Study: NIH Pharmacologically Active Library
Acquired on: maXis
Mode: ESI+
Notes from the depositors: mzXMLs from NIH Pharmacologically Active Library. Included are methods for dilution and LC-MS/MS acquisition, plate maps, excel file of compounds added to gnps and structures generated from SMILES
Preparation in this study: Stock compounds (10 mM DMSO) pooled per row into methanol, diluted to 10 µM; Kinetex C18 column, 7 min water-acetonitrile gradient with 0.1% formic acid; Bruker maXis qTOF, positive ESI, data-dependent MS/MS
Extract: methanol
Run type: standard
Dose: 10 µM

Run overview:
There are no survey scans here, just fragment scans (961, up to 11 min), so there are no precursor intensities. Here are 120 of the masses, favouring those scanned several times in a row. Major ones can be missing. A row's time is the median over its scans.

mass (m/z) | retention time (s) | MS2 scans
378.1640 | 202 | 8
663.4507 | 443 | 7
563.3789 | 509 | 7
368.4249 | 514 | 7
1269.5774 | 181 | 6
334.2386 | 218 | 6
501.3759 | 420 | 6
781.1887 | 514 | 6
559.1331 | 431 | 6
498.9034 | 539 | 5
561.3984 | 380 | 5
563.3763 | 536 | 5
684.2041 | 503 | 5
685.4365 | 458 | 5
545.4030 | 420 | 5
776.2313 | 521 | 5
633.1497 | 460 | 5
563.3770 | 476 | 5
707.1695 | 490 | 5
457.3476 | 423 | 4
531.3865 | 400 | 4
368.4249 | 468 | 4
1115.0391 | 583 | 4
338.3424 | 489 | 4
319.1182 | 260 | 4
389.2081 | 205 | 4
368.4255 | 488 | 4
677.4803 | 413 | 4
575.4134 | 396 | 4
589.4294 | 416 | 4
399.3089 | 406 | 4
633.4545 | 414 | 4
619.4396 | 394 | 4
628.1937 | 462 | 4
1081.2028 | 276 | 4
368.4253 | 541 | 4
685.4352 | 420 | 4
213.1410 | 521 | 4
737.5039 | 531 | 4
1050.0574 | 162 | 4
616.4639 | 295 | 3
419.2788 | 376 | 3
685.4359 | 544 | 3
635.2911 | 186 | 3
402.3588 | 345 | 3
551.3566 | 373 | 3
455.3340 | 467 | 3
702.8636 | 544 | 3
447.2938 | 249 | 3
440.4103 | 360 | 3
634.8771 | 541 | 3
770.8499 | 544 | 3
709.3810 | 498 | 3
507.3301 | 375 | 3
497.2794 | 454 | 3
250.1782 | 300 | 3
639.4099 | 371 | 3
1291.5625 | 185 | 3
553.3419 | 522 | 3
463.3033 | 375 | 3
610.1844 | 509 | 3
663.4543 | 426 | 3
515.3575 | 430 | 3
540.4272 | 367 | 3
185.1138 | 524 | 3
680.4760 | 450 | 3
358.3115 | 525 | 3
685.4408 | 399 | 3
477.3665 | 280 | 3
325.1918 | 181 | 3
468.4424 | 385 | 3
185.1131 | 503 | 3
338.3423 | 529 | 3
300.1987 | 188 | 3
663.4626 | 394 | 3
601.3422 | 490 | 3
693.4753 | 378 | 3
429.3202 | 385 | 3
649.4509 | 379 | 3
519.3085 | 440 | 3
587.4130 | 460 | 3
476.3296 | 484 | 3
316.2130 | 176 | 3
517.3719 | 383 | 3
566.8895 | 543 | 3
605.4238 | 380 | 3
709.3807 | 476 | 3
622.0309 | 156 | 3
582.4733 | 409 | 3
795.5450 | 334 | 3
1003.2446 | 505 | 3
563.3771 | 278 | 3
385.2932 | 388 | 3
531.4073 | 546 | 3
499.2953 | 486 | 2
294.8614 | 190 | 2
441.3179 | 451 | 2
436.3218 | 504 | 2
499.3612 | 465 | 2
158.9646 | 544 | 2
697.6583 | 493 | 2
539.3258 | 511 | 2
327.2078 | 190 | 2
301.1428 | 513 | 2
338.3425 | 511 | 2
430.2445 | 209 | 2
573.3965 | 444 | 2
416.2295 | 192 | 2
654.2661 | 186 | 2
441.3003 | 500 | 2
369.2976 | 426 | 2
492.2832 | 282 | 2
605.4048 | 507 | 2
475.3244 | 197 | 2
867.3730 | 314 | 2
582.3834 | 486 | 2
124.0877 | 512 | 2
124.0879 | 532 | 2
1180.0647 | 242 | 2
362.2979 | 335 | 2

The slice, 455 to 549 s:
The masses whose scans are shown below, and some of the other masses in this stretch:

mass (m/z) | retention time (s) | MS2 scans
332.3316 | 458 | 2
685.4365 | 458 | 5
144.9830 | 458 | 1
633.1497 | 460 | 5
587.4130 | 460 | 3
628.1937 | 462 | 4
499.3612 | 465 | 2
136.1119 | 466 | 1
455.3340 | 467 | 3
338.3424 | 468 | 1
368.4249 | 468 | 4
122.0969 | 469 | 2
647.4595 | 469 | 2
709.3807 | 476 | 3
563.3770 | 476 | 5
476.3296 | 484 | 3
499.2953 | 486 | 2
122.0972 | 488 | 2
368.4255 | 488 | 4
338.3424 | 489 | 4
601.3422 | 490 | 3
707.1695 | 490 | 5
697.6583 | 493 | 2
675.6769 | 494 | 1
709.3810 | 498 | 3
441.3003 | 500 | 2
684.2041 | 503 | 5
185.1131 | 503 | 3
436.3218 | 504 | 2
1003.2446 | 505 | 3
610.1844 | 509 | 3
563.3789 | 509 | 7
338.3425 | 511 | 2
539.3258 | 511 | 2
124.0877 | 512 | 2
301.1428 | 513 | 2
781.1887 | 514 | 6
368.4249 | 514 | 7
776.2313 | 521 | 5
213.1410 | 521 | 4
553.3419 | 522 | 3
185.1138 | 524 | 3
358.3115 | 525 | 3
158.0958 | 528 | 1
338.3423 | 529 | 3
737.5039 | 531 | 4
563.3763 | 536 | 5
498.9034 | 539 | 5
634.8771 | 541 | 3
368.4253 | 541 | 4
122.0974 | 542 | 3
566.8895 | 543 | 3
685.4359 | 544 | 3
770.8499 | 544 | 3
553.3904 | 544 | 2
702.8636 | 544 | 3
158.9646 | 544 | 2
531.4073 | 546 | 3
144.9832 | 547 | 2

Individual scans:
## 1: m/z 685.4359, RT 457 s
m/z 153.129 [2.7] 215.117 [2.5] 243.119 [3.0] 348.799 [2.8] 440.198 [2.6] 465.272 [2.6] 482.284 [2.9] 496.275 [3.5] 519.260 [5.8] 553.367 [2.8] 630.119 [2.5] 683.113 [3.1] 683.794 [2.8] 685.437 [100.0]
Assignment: Composition C42H63NaO4P+; not identified further. Another ion of the same compound would help confirm this.

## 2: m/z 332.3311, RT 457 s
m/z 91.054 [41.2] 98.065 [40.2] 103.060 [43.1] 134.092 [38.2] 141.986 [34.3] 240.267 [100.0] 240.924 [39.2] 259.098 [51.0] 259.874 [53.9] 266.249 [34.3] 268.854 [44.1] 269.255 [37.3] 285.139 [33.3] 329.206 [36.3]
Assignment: [M]+ of C23H42N: Benzyl-dimethyl-tetradecylammonium, CCCCCCCCCCCCCC[N+](C)(C)Cc1ccccc1, or an isomer much like it. Much of the strong signal is not assigned to this ion.

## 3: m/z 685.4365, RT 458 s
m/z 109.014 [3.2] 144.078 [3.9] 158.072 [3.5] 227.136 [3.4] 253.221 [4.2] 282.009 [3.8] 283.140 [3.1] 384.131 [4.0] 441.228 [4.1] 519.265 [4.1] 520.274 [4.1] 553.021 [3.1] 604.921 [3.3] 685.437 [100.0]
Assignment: Composition C42H63NaO4P+; not identified further. Another ion of the same compound would help confirm this.

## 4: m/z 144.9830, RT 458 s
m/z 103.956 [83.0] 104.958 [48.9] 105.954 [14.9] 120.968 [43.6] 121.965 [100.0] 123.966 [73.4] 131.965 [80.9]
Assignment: Likely inorganic or metal-containing ion. Estimated probability 0.80.

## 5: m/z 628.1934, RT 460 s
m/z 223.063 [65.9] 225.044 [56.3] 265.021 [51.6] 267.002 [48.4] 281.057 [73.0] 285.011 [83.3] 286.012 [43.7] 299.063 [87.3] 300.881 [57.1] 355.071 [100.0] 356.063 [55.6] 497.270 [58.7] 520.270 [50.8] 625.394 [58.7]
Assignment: Ion formula probably C27H34NO16+. A better scan would help confirm this. Estimated probability 0.72.

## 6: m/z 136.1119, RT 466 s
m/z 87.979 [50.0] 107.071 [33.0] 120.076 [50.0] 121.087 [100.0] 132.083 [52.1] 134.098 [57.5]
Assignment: Composition C9H14N+; not identified further.

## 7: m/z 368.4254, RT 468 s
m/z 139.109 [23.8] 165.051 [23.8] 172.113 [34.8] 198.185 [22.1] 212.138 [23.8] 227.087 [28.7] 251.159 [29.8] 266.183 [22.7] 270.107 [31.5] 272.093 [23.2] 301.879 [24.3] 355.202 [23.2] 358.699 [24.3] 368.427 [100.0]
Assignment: Ion formula probably C25H54N+. Much of the strong signal is not assigned to this ion.

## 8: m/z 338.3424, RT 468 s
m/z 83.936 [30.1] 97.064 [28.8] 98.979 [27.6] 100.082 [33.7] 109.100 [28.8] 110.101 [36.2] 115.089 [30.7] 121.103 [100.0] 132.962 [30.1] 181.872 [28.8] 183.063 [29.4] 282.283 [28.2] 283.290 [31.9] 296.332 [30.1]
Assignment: Ion formula probably C22H44NO+. A better scan would help confirm this. Much of the strong signal is not assigned to this ion.

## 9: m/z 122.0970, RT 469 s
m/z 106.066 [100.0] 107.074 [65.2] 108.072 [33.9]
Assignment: Tentatively N,N-Dimethylaniline, CN(C)c1ccccc1 (C8H11N, [M+H]+). Estimated probability 0.66.
Ranked candidates for C8H11N [M+H]+: N,N-Dimethylaniline, CN(C)c1ccccc1 (0.66); something else (0.34)
Annotated peaks: 106.066 C7H8N+ loss of CH4

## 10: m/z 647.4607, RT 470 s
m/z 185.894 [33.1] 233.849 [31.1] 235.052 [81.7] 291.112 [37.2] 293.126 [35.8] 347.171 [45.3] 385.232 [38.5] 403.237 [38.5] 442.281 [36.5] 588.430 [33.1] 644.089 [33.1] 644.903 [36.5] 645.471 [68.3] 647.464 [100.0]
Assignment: Composition C42H64O3P+; not identified further. A better scan would help confirm this. Much of the strong signal is not assigned to this ion.

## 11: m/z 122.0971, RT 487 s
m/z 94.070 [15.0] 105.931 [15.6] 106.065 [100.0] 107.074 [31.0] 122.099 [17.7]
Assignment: Ion C8H12N+, likely [M+H]+ of C8H11N; structure open. Estimated probability 0.98.
Ranked candidates for C8H11N [M+H]+: N,N-Dimethylaniline, CN(C)c1ccccc1 (0.32); 5-Ethyl-2-methylpyridine, CCc1ccc(C)nc1 (0.05); something else (0.63)
Annotated peaks: 106.065 C7H8N+ loss of CH4

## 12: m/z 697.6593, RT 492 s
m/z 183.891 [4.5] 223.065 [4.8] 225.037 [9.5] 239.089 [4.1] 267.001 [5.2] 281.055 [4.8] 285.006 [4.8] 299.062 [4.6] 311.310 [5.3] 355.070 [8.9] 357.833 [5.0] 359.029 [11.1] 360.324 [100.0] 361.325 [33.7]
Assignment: Composition C44H86N2NaO2+; not identified further. Another ion of the same compound would help confirm this. Estimated probability 0.95.

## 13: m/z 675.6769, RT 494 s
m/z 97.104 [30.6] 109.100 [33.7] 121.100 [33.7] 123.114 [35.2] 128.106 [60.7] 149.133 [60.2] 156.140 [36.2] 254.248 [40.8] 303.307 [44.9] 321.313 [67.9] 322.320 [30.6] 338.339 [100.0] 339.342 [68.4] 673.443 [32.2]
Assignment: Likely the lipid FA 22:1 amide (C22H43NO, [2M+H]+). Another ion of the same compound would help confirm this. Estimated probability 0.83.
Annotated peaks: 109.100 C8H13+; 121.100 C9H13+; 128.106 C7H14NO+; 149.133 C11H17+; 254.248 C16H32NO+; 303.307 C22H39+; 321.313 C22H41O+; 338.339 C22H44NO+

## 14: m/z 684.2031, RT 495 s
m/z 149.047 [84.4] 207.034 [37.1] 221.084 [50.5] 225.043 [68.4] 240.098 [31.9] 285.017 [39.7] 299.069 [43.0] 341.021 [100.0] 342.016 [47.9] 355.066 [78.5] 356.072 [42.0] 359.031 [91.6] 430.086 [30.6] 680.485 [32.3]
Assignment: Likely siloxane background ion. A better scan would help confirm this. Estimated probability 0.93.

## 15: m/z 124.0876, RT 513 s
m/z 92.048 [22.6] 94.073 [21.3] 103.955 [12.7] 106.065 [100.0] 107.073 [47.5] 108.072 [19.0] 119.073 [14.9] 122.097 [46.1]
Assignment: Ion C6H10N3+, likely [M+H]+ of C6H9N3; structure open. Much of the strong signal is not assigned to this ion.

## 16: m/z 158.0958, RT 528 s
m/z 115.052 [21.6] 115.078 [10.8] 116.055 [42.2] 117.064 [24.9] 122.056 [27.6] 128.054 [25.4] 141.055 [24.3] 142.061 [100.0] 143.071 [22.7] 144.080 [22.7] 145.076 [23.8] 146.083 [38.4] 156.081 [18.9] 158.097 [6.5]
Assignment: Ion C11H12N+, likely [M+H]+ of C11H11N; structure open. Much of the strong signal is not assigned to this ion.

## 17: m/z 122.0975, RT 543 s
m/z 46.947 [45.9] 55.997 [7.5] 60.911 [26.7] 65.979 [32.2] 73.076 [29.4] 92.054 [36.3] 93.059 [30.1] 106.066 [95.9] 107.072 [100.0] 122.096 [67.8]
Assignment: Ion C8H12N+, likely [M+H]+ of C8H11N; structure open.

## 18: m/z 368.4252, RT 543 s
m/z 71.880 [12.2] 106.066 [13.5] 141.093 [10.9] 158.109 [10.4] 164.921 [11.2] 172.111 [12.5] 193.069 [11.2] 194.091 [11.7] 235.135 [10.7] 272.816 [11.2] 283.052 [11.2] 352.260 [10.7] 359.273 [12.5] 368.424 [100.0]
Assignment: Ion formula probably C25H54N+.

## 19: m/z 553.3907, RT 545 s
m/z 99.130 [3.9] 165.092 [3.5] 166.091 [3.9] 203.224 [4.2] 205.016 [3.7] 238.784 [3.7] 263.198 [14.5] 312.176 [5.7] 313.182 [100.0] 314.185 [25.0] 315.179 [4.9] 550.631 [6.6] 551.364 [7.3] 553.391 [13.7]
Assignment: Ion formula probably C30H58NaO5S+. Estimated probability 0.67.
Ranked candidates for C30H58O5S [M+Na]+: Didodecyl 3,3'-sulphinylbispropionate, CCCCCCCCCCCCOC(=O)CC[S+]([O-])CCC(=O)OCCCCCCCCCCCC (0.34); something else (0.66)

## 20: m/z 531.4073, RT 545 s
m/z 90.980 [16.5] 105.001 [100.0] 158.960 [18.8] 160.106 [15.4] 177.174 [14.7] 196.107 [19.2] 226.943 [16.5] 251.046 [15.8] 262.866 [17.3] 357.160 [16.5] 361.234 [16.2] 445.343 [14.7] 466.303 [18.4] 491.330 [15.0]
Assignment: Ion formula probably C30H59O5S+. Much of the strong signal is not assigned to this ion.

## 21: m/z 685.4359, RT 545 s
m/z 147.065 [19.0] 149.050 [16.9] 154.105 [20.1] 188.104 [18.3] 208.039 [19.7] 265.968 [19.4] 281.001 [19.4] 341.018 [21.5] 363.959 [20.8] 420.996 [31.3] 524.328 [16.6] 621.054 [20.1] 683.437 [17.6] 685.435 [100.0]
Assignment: Ion formula probably C42H63NaO4P+. Another ion of the same compound would help confirm this.

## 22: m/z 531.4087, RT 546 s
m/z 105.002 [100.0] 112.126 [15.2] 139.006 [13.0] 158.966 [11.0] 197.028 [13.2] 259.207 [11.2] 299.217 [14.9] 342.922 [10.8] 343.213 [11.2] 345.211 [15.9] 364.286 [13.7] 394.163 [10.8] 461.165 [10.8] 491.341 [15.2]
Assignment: Ion formula probably C30H59O5S+. Much of the strong signal is not assigned to this ion.

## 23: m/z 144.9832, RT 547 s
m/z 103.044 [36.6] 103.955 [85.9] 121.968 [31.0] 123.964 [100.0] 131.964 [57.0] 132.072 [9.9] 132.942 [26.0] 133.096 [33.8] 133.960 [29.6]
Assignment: Likely inorganic or metal-containing ion. Estimated probability 0.80.

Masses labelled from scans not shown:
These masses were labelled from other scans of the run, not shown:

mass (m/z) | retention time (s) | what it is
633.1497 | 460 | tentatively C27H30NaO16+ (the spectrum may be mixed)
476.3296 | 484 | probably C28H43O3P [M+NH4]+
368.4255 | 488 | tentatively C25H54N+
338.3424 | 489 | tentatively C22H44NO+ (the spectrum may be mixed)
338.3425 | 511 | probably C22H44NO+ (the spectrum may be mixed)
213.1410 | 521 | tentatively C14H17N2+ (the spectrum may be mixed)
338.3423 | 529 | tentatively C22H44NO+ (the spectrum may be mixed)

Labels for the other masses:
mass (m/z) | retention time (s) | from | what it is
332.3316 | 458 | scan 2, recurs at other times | likely Benzyl-dimethyl-tetradecylammonium or an isomer, C23H42N [M]+ (the spectrum may be mixed), usually a lab contaminant (perhaps background, or a peak's tail)
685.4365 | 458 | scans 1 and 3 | probably C42H63NaO4P+
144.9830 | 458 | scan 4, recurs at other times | probably an inorganic or metal-containing ion (perhaps background, or a peak's tail)
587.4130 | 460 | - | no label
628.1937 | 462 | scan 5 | tentatively C27H34NO16+
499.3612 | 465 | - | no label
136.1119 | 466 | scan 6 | probably C9H14N+
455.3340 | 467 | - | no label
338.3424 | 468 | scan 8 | tentatively C22H44NO+ (the spectrum may be mixed)
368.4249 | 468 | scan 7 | tentatively C25H54N+ (the spectrum may be mixed)
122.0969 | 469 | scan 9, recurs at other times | tentatively N,N-Dimethylaniline, C8H11N [M+H]+, usually a lab contaminant (perhaps background, or a peak's tail)
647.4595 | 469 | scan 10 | probably C42H64O3P+ (the spectrum may be mixed)
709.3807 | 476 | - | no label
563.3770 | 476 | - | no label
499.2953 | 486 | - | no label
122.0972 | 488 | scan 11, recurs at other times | probably C8H11N [M+H]+ (perhaps background, or a peak's tail)
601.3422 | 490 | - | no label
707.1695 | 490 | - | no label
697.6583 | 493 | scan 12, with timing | probably [2M+Na]+ of the molecule that gives 675.6769 (likely FA 22:1 amide), usually a lab contaminant
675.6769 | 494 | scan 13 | likely FA 22:1 amide, C22H43NO [2M+H]+, usually a lab contaminant
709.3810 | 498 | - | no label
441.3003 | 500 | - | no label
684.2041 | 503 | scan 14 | probably a siloxane background ion
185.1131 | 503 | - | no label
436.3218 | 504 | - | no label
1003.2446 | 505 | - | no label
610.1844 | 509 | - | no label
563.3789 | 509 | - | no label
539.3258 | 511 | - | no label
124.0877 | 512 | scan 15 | probably C6H9N3 [M+H]+ (the spectrum may be mixed)
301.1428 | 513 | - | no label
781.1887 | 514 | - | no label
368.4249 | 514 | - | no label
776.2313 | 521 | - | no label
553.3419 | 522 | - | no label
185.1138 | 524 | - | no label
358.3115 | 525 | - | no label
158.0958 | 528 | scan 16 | probably C11H11N [M+H]+ (the spectrum may be mixed)
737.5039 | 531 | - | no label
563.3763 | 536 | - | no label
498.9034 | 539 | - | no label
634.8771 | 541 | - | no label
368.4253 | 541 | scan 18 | tentatively C25H54N+
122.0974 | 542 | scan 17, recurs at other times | probably C8H11N [M+H]+ (perhaps background, or a peak's tail)
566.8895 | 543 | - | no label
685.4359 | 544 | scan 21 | tentatively C42H63NaO4P+
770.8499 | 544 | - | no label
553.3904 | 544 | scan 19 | tentatively C30H58NaO5S+
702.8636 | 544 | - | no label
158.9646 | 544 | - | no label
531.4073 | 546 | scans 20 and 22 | tentatively C30H59O5S+ (the spectrum may be mixed)
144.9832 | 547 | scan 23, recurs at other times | probably an inorganic or metal-containing ion (perhaps background, or a peak's tail)

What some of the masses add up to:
- At 494 s, 2 masses probably come from one molecule, likely FA 22:1 amide (C22H43NO), usually a lab contaminant: 675.6769 [2M+H]+ and 697.6583 [2M+Na]+.